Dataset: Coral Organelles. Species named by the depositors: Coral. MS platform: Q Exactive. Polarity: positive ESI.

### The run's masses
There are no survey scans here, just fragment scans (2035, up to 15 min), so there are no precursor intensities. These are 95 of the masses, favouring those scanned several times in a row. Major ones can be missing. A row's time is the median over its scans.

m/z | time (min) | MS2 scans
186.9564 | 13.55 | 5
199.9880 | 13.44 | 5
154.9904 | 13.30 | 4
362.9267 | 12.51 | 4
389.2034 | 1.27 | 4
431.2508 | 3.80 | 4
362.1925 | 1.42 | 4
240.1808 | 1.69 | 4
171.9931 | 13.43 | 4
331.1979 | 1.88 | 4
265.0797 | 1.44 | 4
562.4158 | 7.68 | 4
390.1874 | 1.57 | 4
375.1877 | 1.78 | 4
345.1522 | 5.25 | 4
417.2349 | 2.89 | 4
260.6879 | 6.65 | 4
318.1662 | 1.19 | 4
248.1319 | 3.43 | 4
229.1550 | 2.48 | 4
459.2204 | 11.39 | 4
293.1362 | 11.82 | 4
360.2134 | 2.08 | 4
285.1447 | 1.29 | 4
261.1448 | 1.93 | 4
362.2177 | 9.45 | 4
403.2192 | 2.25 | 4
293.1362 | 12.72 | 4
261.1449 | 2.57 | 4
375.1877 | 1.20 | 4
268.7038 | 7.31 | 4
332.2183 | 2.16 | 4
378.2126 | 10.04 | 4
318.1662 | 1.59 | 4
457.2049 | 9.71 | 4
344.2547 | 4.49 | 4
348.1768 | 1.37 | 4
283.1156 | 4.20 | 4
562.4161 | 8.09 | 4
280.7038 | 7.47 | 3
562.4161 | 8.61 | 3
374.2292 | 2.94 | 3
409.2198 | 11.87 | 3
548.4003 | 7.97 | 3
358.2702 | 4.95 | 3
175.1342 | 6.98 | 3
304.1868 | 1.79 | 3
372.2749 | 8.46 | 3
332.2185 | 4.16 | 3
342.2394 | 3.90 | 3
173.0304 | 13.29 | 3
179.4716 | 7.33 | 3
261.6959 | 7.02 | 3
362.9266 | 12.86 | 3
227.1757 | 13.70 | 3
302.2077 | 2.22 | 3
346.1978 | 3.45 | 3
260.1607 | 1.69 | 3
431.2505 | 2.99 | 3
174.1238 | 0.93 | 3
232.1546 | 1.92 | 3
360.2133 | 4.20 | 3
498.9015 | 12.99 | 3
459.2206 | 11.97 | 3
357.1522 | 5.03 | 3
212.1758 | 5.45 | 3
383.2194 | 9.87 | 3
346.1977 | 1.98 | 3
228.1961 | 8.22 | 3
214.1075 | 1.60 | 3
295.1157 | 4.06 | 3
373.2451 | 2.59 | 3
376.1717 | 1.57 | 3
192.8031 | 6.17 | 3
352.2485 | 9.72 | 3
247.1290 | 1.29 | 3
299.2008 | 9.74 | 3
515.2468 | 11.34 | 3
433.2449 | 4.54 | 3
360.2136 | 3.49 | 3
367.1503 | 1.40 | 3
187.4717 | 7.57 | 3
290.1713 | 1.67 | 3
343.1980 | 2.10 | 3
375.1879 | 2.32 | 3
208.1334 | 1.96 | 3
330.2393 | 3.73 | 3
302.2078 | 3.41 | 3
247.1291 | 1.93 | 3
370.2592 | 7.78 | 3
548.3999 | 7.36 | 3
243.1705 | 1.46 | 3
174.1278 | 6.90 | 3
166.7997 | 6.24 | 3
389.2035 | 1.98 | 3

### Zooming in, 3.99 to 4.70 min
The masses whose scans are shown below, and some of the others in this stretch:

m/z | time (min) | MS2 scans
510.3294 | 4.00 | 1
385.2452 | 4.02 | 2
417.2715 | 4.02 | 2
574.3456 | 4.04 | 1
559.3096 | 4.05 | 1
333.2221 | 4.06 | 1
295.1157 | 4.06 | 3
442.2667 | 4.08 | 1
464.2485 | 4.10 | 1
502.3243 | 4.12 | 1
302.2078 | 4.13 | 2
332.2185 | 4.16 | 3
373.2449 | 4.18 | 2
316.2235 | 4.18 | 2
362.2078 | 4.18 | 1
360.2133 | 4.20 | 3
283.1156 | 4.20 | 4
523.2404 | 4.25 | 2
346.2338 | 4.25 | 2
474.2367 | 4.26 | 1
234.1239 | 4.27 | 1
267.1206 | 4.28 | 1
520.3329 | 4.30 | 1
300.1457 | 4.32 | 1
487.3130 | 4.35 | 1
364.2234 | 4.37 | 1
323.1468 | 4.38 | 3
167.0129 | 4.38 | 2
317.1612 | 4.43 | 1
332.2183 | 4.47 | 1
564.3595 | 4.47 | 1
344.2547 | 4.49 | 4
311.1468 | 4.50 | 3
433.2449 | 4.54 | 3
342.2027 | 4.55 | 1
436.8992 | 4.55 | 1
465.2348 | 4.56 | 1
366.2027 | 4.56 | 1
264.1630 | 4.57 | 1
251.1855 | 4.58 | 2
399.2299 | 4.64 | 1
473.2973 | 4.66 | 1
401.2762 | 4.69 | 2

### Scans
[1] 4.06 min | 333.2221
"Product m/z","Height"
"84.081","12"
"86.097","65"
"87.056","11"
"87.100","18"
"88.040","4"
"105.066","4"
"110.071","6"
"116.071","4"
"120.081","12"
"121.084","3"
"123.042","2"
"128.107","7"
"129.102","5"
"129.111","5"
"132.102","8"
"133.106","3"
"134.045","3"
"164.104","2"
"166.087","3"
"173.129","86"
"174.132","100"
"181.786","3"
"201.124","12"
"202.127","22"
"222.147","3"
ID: Tentative composition C15H30N3O5+. The selected precursor is its M+1 isotope peak. Confidence 0.65.

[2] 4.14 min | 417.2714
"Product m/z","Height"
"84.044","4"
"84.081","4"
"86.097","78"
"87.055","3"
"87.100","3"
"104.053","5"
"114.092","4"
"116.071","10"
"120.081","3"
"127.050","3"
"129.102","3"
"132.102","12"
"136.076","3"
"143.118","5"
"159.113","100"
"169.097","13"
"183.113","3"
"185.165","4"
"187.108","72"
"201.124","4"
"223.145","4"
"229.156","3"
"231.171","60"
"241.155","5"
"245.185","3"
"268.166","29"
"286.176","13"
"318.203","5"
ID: Ion C19H37N4O6+, likely [M+H]+ of C19H36N4O6; structure open. Confidence 0.88.
Assigned peaks:
  84.081 = C5H10N+
  86.097 = C5H12N+
  114.092 = C6H12NO+
  116.071 = C5H10NO2+
  132.102 = C6H14NO2+
  143.118 = C7H15N2O+
  159.113 = C7H15N2O2+
  169.097 = C8H13N2O2+
  187.108 = C8H15N2O3+
  231.171 = C11H23N2O3+
  241.155 = C12H21N2O3+
  268.166 = C13H22N3O3+
  286.176 = C13H24N3O4+
  318.203 = C14H28N3O5+ (C5H9NO lost)

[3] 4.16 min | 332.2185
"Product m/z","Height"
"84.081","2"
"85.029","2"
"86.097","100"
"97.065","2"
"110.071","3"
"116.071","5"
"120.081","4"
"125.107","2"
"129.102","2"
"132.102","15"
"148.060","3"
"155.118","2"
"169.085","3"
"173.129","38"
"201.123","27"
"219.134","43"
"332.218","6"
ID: Ion C15H30N3O5+, likely [M+H]+ of C15H29N3O5; structure open. Confidence 0.99.
Ranked candidates for C15H29N3O5 [M+H]+:
  Ile-Ser-Ile, CCC(C)C(N)C(=O)NC(CO)C(=O)NC(C(=O)O)C(C)CC, p=0.11
  Leu-Ser-Leu, CC(C)CC(N)C(=O)NC(CO)C(=O)NC(CC(C)C)C(=O)O, p=0.06
  Ile-Ser-Leu, CCC(C)C(N)C(=O)NC(CO)C(=O)NC(CC(C)C)C(=O)O, p=0.04
  Leu-Ser-Ile, CCC(C)C(NC(=O)C(CO)NC(=O)C(N)CC(C)C)C(=O)O, p=0.04
  none of these, p=0.75
Assigned peaks:
  86.097 = C5H12N+
  116.071 = C5H10NO2+
  120.081 = C8H10N+
  132.102 = C6H14NO2+
  173.129 = C8H17N2O2+
  201.123 = C9H17N2O3+
  219.134 = C9H19N2O4+
  332.218 = precursor

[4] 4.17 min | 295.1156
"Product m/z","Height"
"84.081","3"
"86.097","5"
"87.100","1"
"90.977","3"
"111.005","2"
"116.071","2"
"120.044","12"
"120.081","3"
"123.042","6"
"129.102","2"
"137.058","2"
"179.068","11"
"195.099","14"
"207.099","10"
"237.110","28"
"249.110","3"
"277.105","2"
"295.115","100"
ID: Losses from the precursor: CH2O2 to 249.110. By mass alone: 120.081 C8H10N+, 116.071 C5H10NO2+, 86.097 C5H12N+, 84.081 C5H10N+. Commonly read as 86.097 (leucine or isoleucine immonium), though other structures fit.

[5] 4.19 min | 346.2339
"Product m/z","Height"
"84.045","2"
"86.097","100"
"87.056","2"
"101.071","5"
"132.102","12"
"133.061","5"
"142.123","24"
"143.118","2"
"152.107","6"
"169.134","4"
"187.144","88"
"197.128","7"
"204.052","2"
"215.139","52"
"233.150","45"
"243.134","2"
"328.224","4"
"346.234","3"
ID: Ion C16H32N3O5+, likely [M+H]+ of C16H31N3O5; structure open. Confidence 0.97. Class: Polypeptides.
Ranked candidates for C16H31N3O5 [M+H]+:
  Thr-Ile-Ile, CCC(C)C(NC(=O)C(NC(=O)C(N)C(C)O)C(C)CC)C(=O)O, p=0.13
  Thr-Ile-Leu, CCC(C)C(NC(=O)C(N)C(C)O)C(=O)NC(CC(C)C)C(=O)O, p=0.07
  Thr-Leu-Ile, CCC(C)C(NC(=O)C(CC(C)C)NC(=O)C(N)C(C)O)C(=O)O, p=0.05
  none of these, p=0.75
Assigned peaks:
  86.097 = C5H12N+
  101.071 = C4H9N2O+
  132.102 = C6H14NO2+
  133.061 = C4H9N2O3+
  142.123 = C8H16NO+
  152.107 = C9H14NO+
  169.134 = C9H17N2O+
  187.144 = C9H19N2O2+
  197.128 = C10H17N2O2+
  215.139 = C10H19N2O3+
  233.150 = C10H21N2O4+
  346.234 = precursor

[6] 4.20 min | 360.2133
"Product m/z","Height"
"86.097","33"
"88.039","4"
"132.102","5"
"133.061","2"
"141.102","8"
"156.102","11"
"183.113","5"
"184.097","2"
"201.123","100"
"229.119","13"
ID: Ion C16H30N3O6+, likely [M+H]+ of C16H29N3O6; structure open. Confidence 1.00.
Ranked candidates for C16H29N3O6 [M+H]+:
  Asp-Ile-Ile, CCC(C)C(NC(=O)C(NC(=O)C(N)CC(=O)O)C(C)CC)C(=O)O, p=0.11
  Asp-Leu-Ile, CCC(C)C(NC(=O)C(CC(C)C)NC(=O)C(N)CC(=O)O)C(=O)O, p=0.08
  Asp-Leu-Leu, CC(C)CC(NC(=O)C(CC(C)C)NC(=O)C(N)CC(=O)O)C(=O)O, p=0.07
  Asp-Ile-Leu, CCC(C)C(NC(=O)C(N)CC(=O)O)C(=O)NC(CC(C)C)C(=O)O, p=0.07
  none of these, p=0.67
Assigned peaks:
  86.097 = C5H12N+
  88.039 = C3H6NO2+
  132.102 = C6H14NO2+
  141.102 = C7H13N2O+
  156.102 = C8H14NO2+
  183.113 = C9H15N2O2+
  201.123 = C9H17N2O3+
  229.119 = C10H17N2O4+

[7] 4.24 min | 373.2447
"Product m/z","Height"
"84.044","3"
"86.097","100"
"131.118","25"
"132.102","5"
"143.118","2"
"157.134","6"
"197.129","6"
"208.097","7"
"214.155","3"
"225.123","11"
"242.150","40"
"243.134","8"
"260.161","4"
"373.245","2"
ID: Tentatively Gln-Leu-Ile, CCC(C)C(NC(=O)C(CC(C)C)NC(=O)C(N)CCC(N)=O)C(=O)O or a related isomer (C17H32N4O5, [M+H]+). Confidence 0.51.
Assigned peaks:
  86.097 = C5H12N+
  131.118 = C6H15N2O+
  132.102 = C6H14NO2+
  157.134 = C8H17N2O+
  197.129 = C10H17N2O2+
  225.123 = C11H17N2O3+
  242.150 = C11H20N3O3+
  243.134 = C11H19N2O4+
  373.245 = precursor

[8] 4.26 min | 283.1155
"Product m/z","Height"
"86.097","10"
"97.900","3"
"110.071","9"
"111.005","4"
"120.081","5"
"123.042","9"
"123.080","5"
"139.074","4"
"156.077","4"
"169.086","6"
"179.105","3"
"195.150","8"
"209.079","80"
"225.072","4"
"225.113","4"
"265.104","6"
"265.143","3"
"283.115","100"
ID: Candidate ion formulas, none certain: C10H15N6O4+ 0.69. If right, neutral C10H14N6O4, [M+H]+. If C10H15N6O4+: peaks explained: 265.104 C10H13N6O3+, 209.079 C7H9N6O2+, 156.077 C6H10N3O2+, 110.071 C5H8N3+, 86.097 C5H12N+.

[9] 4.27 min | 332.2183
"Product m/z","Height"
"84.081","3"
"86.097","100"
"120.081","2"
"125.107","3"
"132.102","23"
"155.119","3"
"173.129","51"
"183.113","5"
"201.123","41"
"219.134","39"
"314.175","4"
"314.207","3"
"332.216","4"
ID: Ion C15H30N3O5+, likely [M+H]+ of C15H29N3O5; structure open. Confidence 0.99.
Ranked candidates for C15H29N3O5 [M+H]+:
  Ile-Ser-Ile, CCC(C)C(N)C(=O)NC(CO)C(=O)NC(C(=O)O)C(C)CC, p=0.11
  Leu-Ser-Leu, CC(C)CC(N)C(=O)NC(CO)C(=O)NC(CC(C)C)C(=O)O, p=0.06
  Ile-Ser-Leu, CCC(C)C(N)C(=O)NC(CO)C(=O)NC(CC(C)C)C(=O)O, p=0.04
  Leu-Ser-Ile, CCC(C)C(NC(=O)C(CO)NC(=O)C(N)CC(C)C)C(=O)O, p=0.04
  none of these, p=0.75
Assigned peaks:
  86.097 = C5H12N+
  132.102 = C6H14NO2+
  173.129 = C8H17N2O2+
  183.113 = C9H15N2O2+
  201.123 = C9H17N2O3+
  219.134 = C9H19N2O4+
  332.216 = precursor

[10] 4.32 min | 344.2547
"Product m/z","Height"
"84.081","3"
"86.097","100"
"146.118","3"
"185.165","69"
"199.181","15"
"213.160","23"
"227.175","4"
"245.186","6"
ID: Tentatively Val-Leu-Ile, CCC(C)C(NC(=O)C(CC(C)C)NC(=O)C(N)C(C)C)C(=O)O or a related isomer (C17H33N3O4, [M+H]+). Confidence 0.51.
Assigned peaks:
  86.097 = C5H12N+
  185.165 = C10H21N2O+
  199.181 = C11H23N2O+
  213.160 = C11H21N2O2+
  227.175 = C12H23N2O2+
  245.186 = C12H25N2O3+ (C5H9NO lost)

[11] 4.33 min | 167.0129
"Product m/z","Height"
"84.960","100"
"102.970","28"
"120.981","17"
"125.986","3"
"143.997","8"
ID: Likely inorganic or metal-containing ion. Confidence 0.80.

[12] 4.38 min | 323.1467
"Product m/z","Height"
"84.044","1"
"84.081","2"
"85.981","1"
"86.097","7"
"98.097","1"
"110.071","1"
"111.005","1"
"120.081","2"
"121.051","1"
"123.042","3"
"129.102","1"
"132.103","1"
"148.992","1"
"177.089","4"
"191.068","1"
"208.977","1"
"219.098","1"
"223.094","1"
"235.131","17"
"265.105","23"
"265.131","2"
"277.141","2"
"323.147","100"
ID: Candidate ion formulas, none certain: C13H19N6O4+ 0.56. If right, neutral C13H18N6O4, [M+H]+. If C13H19N6O4+: assigned product ions: 277.141 C12H17N6O2+, 265.105 C10H13N6O3+, 235.131 C10H15N6O+, 223.094 C8H11N6O2+, 191.068 C7H7N6O+, 177.089 C7H9N6+, 129.102 C6H13N2O+, 120.081 C8H10N+, 110.071 C5H8N3+, 98.097 C6H12N+, 86.097 C5H12N+, 84.081 C5H10N+, 84.044 C4H6NO+. Losses from the precursor: C6H10O4 to 177.089.

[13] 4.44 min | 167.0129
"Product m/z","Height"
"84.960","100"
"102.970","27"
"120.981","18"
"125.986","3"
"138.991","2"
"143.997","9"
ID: Likely inorganic or metal-containing ion. Confidence 0.80.

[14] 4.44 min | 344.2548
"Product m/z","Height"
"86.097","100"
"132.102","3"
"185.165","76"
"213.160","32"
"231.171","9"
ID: Tentatively Val-Leu-Ile, CCC(C)C(NC(=O)C(CC(C)C)NC(=O)C(N)C(C)C)C(=O)O or a related isomer (C17H33N3O4, [M+H]+). Confidence 0.51. Class: Polypeptides.
Assigned peaks:
  86.097 = C5H12N+
  185.165 = C10H21N2O+
  213.160 = C11H21N2O2+
  231.171 = C11H23N2O3+

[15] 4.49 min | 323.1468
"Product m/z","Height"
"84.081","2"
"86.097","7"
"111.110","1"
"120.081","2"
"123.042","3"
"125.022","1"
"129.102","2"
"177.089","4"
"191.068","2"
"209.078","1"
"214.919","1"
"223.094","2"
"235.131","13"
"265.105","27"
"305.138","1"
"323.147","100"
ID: Candidate ion formulas, none certain: C13H19N6O4+ 0.69. If right, neutral C13H18N6O4, [M+H]+. If C13H19N6O4+: peaks explained: 265.105 C10H13N6O3+, 235.131 C10H15N6O+, 223.094 C8H11N6O2+, 209.078 C7H9N6O2+, 191.068 C7H7N6O+, 177.089 C7H9N6+, 129.102 C6H13N2O+, 120.081 C8H10N+, 86.097 C5H12N+, 84.081 C5H10N+. Losses from the precursor: C6H10O4 to 177.089.

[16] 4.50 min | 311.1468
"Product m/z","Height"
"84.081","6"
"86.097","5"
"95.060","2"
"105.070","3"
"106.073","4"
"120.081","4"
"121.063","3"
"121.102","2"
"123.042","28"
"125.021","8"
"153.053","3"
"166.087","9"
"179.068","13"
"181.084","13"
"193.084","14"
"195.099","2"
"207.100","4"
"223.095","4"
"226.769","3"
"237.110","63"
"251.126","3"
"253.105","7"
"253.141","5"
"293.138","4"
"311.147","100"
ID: Ion C14H24NaO6+, likely [M+Na]+ of C14H24O6; structure open. Confidence 0.77.
Assigned peaks:
  105.070 = C8H9+
  121.063 = C6H10NaO+
  123.042 = C5H8NaO2+
  125.021 = C4H6NaO3+
  153.053 = C6H10NaO3+
  179.068 = C8H12NaO3+
  181.084 = C8H14NaO3+
  193.084 = C9H14NaO3+
  207.100 = C10H16NaO3+
  223.095 = C10H16NaO4+ (C4H8O2 lost)
  237.110 = C11H18NaO4+ (C3H6O2 lost)
  251.126 = C12H20NaO4+ (C2H4O2 lost)
  253.105 = C11H18NaO5+ (C3H6O lost)
  253.141 = C12H22NaO4+ (C2H2O2 lost)
  311.147 = precursor

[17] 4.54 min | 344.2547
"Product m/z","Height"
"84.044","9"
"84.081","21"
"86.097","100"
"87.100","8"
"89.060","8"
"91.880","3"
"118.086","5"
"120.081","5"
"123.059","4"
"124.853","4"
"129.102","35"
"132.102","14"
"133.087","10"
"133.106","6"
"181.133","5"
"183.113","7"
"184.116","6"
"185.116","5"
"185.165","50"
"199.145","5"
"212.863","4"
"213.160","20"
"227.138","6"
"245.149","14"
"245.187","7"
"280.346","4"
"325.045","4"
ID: Ion C17H34N3O4+, likely [M+H]+ of C17H33N3O4; structure open. Confidence 0.83.
Ranked candidates for C17H33N3O4 [M+H]+:
  Ile-Val-Leu, CCC(C)C(N)C(=O)NC(C(=O)NC(CC(C)C)C(=O)O)C(C)C, p=0.05
  Leu-Val-Ile, CCC(C)C(NC(=O)C(NC(=O)C(N)CC(C)C)C(C)C)C(=O)O, p=0.05
  Val-Ile-Leu, CCC(C)C(NC(=O)C(N)C(C)C)C(=O)NC(CC(C)C)C(=O)O, p=0.04
  Val-Ile-Ile, CCC(C)C(NC(=O)C(NC(=O)C(N)C(C)C)C(C)CC)C(=O)O, p=0.04
  Ile-Val-Ile, CCC(C)C(N)C(=O)NC(C(=O)NC(C(=O)O)C(C)CC)C(C)C, p=0.03
  none of these, p=0.79
Assigned peaks:
  84.044 = C4H6NO+
  84.081 = C5H10N+
  86.097 = C5H12N+
  118.086 = C5H12NO2+
  120.081 = C8H10N+
  129.102 = C6H13N2O+
  132.102 = C6H14NO2+
  181.133 = C10H17N2O+
  183.113 = C9H15N2O2+
  185.165 = C10H21N2O+
  199.145 = C10H19N2O2+
  213.160 = C11H21N2O2+
  227.138 = C11H19N2O3+
  245.149 = C11H21N2O4+ (C6H13N lost)
  245.187 = C12H25N2O3+ (C5H9NO lost)

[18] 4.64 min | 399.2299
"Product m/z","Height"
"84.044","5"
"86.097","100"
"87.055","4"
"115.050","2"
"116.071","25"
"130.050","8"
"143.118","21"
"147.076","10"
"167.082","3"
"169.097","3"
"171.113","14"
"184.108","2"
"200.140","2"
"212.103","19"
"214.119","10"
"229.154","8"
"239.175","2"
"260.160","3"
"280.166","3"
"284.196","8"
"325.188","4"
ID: By mass alone: 171.113 C8H15N2O2+, 147.076 C5H11N2O3+, 143.118 C7H15N2O+, 130.050 C5H8NO3+, 116.071 C5H10NO2+, 86.097 C5H12N+. Commonly read as 86.097 (leucine or isoleucine immonium), though other structures fit.

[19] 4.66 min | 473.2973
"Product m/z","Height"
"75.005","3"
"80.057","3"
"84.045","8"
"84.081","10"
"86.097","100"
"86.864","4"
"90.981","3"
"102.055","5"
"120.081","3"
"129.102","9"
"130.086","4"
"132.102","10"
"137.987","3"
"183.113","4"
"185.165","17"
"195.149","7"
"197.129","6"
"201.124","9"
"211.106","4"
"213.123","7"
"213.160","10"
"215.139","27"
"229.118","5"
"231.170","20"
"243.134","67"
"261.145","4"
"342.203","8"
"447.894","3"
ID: Ion C22H41N4O7+, likely [M+H]+ of C22H40N4O7; structure open. Confidence 0.94.
Assigned peaks:
  84.045 = C4H6NO+
  84.081 = C5H10N+
  86.097 = C5H12N+
  102.055 = C4H8NO2+
  129.102 = C6H13N2O+
  132.102 = C6H14NO2+
  185.165 = C10H21N2O+
  195.149 = C11H19N2O+
  197.129 = C10H17N2O2+
  201.124 = C9H17N2O3+
  213.123 = C10H17N2O3+
  213.160 = C11H21N2O2+
  215.139 = C10H19N2O3+
  229.118 = C10H17N2O4+
  231.170 = C11H23N2O3+
  243.134 = C11H19N2O4+
  261.145 = C11H21N2O5+
  342.203 = C16H28N3O5+

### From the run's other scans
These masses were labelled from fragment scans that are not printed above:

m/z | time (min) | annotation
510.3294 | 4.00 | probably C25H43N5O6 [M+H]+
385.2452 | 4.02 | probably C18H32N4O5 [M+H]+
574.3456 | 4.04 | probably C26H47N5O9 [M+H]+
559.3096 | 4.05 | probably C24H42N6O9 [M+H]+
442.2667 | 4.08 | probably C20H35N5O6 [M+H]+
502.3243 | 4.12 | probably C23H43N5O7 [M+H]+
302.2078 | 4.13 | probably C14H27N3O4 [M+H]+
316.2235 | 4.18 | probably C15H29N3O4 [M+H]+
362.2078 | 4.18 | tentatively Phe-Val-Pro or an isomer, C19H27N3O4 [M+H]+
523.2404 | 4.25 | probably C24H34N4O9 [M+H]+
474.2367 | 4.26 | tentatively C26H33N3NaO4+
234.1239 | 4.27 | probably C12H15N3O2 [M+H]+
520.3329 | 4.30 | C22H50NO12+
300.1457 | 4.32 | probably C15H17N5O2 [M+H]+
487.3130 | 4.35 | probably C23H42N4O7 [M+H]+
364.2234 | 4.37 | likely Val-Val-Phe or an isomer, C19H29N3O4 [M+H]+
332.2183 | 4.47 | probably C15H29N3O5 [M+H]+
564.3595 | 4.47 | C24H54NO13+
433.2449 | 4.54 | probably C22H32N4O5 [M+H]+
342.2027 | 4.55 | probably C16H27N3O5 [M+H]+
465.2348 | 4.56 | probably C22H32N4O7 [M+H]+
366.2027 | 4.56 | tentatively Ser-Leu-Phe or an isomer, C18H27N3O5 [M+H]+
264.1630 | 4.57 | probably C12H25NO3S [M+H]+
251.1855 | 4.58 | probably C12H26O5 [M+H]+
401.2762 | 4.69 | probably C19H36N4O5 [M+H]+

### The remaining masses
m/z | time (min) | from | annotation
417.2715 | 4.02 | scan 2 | probably C19H36N4O6 [M+H]+
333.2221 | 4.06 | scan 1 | perhaps an isotope peak of C15H30N3O5+
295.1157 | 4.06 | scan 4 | unassigned
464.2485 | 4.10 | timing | probably [M+Na]+ of the molecule that gives 442.2667 (C20H35N5O6)
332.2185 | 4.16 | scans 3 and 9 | probably C15H29N3O5 [M+H]+
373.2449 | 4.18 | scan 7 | tentatively Gln-Leu-Ile or an isomer, C17H32N4O5 [M+H]+
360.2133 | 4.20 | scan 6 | probably C16H29N3O6 [M+H]+
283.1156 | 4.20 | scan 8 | unassigned
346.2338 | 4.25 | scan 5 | probably C16H31N3O5 [M+H]+
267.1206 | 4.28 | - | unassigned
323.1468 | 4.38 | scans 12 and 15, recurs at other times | unassigned (perhaps background, or a peak's tail)
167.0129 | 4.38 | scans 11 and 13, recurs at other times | probably an inorganic or metal-containing ion (perhaps background, or a peak's tail)
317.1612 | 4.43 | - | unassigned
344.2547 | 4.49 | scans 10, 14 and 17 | tentatively Val-Leu-Ile or an isomer, C17H33N3O4 [M+H]+
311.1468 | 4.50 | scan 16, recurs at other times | probably C14H24O6 [M+Na]+ (perhaps background, or a peak's tail)
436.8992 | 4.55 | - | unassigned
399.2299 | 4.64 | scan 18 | unassigned
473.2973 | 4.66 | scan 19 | probably C22H40N4O7 [M+H]+

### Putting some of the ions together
- At 4.08 min, 2 masses probably come from one molecule, C20H35N5O6: 442.2667 [M+H]+ and 464.2485 [M+Na]+.